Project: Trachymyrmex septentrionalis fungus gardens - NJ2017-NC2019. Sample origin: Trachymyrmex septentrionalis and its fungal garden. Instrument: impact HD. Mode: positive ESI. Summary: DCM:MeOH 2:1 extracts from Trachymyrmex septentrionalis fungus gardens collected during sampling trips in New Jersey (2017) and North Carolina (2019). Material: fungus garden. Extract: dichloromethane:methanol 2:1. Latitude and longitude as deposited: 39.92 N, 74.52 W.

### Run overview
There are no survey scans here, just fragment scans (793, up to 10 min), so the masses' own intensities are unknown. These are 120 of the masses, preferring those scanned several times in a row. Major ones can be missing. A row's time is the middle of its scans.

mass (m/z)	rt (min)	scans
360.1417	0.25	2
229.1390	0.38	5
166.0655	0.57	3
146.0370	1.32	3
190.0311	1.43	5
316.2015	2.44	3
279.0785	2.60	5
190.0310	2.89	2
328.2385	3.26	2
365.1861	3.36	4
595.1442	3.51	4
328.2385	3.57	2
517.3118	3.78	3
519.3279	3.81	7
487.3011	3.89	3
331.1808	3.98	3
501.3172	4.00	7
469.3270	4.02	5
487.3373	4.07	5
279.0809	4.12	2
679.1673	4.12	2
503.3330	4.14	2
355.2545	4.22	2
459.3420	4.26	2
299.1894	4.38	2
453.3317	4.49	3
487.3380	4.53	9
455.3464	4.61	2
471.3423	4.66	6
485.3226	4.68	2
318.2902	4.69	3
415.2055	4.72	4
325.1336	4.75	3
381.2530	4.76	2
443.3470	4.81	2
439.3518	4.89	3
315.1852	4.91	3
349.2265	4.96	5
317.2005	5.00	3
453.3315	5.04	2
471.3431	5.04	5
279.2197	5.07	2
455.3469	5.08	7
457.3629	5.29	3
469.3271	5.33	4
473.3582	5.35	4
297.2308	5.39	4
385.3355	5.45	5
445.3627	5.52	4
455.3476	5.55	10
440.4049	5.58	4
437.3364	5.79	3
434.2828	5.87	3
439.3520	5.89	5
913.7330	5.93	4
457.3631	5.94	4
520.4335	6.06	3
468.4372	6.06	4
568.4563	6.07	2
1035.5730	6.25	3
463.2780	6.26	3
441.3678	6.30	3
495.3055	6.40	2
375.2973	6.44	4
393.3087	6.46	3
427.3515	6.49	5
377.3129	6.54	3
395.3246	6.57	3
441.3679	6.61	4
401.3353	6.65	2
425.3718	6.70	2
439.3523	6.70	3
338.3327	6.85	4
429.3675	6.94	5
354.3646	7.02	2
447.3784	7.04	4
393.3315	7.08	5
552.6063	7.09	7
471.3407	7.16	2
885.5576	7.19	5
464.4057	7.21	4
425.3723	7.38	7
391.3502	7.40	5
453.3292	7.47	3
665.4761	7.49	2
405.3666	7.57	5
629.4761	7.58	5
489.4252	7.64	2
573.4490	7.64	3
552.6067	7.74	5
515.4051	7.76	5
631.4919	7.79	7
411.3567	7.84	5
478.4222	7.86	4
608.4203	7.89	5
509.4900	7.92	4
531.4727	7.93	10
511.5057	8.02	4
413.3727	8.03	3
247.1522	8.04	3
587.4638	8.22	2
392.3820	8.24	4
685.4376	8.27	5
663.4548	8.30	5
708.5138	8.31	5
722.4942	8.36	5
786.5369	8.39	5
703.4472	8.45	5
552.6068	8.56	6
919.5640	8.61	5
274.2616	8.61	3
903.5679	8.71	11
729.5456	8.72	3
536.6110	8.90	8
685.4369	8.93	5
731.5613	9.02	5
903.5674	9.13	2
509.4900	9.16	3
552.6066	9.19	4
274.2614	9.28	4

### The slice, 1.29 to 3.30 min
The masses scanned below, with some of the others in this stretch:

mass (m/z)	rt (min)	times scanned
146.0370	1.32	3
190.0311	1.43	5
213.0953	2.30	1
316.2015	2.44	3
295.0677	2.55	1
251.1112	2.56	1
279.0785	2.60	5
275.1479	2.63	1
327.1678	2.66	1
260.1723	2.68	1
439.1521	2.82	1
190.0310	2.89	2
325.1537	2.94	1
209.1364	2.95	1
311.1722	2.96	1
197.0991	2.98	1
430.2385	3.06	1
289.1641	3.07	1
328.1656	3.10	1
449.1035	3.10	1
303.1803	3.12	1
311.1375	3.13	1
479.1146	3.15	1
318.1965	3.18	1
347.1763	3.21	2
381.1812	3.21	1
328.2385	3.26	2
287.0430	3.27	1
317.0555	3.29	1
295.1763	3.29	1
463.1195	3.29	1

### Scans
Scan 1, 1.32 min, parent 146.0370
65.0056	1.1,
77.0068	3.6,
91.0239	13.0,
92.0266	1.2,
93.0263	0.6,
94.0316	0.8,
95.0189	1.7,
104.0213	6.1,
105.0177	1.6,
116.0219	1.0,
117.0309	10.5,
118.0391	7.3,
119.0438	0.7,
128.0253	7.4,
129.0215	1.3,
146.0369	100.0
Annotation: Mass differences fit H2O to 128.0253.

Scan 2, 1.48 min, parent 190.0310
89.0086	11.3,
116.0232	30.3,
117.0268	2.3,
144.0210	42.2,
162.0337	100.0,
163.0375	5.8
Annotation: Probably not a sample metabolite as such: calcium adduct ion, CaC6H13NOCl+. Confidence 0.62.

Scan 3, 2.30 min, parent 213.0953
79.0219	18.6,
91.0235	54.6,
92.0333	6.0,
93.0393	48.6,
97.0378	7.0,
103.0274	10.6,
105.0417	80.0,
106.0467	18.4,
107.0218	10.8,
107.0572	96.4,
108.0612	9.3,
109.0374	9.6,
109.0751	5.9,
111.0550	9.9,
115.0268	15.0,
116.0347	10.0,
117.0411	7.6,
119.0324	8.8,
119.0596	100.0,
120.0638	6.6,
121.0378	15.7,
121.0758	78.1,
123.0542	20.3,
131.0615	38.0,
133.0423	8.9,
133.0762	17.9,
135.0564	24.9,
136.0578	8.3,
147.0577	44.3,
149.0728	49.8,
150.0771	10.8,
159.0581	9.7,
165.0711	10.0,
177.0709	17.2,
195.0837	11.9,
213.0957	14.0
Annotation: Mass differences fit H2O to 195.0837. By mass alone: 116.0347 C4H6NO3+.

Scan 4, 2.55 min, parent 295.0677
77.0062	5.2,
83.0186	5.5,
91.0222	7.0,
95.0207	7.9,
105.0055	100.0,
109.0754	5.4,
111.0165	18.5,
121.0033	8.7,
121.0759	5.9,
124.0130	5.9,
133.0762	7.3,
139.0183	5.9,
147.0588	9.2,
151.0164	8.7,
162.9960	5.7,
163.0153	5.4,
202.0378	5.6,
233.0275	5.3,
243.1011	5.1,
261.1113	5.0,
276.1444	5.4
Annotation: By mass alone: 121.0759 C7H9N2+. Formula candidates: C11H11N4O6+ 0.19.

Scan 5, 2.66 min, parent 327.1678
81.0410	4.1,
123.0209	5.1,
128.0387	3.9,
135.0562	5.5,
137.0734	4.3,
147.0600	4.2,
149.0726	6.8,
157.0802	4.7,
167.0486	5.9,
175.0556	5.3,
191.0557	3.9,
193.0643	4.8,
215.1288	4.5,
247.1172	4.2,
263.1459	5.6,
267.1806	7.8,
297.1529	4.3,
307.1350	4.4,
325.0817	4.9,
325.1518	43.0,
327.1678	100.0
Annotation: Best ion formula, uncertain: C17H24N2NaO3+. A better scan would help confirm this.

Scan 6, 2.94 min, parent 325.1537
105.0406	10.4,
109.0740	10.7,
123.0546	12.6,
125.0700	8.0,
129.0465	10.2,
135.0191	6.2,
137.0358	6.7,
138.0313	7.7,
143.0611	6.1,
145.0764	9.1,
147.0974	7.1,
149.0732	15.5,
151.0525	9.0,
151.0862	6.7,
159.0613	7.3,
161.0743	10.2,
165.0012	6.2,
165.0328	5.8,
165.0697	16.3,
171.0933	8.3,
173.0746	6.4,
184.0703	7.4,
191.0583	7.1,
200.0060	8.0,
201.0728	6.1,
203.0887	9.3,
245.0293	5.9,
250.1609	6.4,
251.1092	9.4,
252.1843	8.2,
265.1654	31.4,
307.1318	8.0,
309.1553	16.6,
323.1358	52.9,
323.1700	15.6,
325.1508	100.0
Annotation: By mass alone: 151.0862 C8H11N2O+.

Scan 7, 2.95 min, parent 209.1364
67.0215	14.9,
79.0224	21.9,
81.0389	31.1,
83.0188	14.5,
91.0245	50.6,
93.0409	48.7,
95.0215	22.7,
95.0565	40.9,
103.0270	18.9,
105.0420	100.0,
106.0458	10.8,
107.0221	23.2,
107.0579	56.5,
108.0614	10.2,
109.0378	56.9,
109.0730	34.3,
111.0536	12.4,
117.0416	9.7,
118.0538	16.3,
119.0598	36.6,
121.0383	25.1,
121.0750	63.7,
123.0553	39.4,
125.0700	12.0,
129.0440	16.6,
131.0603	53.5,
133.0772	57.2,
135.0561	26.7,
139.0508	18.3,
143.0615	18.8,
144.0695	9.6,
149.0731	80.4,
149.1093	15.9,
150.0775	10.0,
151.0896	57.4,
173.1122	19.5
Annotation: Unknown.

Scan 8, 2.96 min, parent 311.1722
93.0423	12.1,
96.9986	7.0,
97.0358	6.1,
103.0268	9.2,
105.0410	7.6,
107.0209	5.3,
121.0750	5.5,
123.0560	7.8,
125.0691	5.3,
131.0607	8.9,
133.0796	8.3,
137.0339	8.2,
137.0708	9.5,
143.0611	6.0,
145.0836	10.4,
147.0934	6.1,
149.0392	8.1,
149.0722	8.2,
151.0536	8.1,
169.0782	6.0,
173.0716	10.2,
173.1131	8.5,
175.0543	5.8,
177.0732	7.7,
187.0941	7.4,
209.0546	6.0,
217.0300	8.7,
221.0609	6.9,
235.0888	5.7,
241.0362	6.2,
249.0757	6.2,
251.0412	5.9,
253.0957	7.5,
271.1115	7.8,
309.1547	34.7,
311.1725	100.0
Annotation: By mass alone: 137.0708 C7H9N2O+, 131.0607 C8H7N2+.

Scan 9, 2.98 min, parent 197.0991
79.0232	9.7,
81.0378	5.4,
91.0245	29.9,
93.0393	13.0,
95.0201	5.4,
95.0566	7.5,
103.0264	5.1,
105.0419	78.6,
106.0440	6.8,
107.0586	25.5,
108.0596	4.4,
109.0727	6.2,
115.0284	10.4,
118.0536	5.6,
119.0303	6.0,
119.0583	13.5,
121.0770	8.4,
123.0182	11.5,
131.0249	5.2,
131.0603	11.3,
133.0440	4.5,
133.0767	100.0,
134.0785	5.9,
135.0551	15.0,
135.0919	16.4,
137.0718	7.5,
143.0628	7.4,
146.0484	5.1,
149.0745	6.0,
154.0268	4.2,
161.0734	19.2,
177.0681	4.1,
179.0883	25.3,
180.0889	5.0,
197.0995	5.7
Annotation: Mass differences fit H2O to 179.0883. By mass alone: 135.0919 C8H11N2+.

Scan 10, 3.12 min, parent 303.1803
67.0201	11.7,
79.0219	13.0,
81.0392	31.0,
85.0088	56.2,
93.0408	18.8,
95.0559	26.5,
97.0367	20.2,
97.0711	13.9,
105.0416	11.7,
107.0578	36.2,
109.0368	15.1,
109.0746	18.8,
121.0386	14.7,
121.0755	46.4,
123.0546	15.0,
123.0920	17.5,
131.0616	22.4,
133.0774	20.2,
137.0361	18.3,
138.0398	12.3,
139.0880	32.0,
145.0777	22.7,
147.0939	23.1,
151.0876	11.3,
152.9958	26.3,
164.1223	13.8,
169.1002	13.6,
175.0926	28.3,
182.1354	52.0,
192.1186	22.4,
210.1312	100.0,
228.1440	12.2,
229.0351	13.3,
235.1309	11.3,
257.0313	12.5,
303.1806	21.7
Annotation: By mass alone: 123.0920 C7H11N2+.

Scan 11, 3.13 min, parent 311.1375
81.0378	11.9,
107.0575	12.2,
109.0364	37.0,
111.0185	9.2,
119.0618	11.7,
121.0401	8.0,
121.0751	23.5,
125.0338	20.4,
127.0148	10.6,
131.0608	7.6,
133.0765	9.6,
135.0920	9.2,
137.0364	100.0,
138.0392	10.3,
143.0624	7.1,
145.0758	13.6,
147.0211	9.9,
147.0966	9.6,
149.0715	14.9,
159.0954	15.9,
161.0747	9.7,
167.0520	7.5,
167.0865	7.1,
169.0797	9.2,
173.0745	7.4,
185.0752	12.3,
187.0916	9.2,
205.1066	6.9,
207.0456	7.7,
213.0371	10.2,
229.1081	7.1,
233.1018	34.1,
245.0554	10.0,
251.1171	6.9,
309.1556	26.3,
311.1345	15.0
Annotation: By mass alone: 135.0920 C8H11N2+, 131.0608 C8H7N2+, 111.0185 C4H3N2O2+.

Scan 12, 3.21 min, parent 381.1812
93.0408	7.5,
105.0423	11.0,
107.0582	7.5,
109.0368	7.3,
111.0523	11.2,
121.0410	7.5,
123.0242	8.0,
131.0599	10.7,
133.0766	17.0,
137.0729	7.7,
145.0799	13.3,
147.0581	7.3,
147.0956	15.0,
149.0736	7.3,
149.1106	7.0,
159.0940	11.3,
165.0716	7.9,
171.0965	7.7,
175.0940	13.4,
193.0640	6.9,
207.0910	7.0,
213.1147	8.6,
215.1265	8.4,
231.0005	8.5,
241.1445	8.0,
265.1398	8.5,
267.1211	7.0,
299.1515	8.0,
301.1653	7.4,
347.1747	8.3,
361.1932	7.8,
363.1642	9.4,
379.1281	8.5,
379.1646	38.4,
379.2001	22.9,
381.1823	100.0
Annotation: Best ion formula, uncertain: C22H25N2O4+.

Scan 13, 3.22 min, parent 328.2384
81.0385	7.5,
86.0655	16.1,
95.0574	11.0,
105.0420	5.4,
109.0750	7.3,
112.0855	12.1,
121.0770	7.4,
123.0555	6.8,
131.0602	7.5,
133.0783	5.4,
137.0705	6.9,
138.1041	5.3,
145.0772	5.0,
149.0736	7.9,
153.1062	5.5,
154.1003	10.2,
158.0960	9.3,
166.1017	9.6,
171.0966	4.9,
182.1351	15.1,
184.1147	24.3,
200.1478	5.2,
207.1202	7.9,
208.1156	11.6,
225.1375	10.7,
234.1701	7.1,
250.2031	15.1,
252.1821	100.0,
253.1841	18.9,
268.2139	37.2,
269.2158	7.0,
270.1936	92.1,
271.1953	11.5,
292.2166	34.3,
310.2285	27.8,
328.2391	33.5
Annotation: Mass differences fit 2 H2O to 292.2166. By mass alone: 158.0960 C11H12N+, 137.0705 C7H9N2O+, 131.0602 C8H7N2+, 123.0555 C6H7N2O+.

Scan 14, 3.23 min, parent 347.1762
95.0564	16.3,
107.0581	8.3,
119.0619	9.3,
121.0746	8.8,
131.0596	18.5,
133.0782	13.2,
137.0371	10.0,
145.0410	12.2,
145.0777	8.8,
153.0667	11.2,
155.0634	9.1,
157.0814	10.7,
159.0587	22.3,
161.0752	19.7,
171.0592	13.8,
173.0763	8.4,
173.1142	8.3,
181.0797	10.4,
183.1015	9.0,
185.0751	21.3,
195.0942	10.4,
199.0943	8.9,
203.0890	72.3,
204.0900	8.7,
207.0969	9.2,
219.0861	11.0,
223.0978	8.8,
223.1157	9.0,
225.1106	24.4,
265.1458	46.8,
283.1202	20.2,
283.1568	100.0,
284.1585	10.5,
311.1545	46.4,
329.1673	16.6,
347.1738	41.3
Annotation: Best ion formula, uncertain: C22H23N2O2+. This ion alone may not settle the call.

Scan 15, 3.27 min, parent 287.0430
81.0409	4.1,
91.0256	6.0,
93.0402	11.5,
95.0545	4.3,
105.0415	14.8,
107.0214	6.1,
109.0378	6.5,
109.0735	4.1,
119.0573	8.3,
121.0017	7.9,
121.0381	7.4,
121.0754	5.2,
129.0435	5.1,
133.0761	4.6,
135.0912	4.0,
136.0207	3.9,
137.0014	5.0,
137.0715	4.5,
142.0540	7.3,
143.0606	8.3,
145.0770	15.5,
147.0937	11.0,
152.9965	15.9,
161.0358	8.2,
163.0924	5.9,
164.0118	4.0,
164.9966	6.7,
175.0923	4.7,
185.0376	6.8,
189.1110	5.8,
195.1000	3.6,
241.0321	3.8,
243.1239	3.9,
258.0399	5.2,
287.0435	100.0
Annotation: By mass alone: 143.0606 C9H7N2+, 135.0912 C8H11N2+.

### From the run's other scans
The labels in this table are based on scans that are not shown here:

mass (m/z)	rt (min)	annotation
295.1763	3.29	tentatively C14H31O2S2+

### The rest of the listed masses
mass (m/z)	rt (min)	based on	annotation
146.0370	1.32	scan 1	unknown
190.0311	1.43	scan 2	probably a calcium adduct ion
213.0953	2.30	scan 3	unknown
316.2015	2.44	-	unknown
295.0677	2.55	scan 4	unknown
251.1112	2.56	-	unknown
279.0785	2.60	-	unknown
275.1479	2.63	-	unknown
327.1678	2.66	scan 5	tentatively C17H24N2NaO3+
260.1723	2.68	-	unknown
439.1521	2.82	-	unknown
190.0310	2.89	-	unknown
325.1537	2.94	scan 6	unknown
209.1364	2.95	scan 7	unknown
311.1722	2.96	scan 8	unknown
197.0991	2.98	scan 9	unknown
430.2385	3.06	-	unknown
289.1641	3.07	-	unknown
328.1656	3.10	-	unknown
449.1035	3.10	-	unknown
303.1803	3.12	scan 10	unknown
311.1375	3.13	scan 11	unknown
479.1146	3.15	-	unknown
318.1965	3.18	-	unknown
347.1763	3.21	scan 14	tentatively C22H23N2O2+
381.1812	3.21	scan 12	tentatively C22H25N2O4+
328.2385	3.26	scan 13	unknown
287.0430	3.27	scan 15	unknown
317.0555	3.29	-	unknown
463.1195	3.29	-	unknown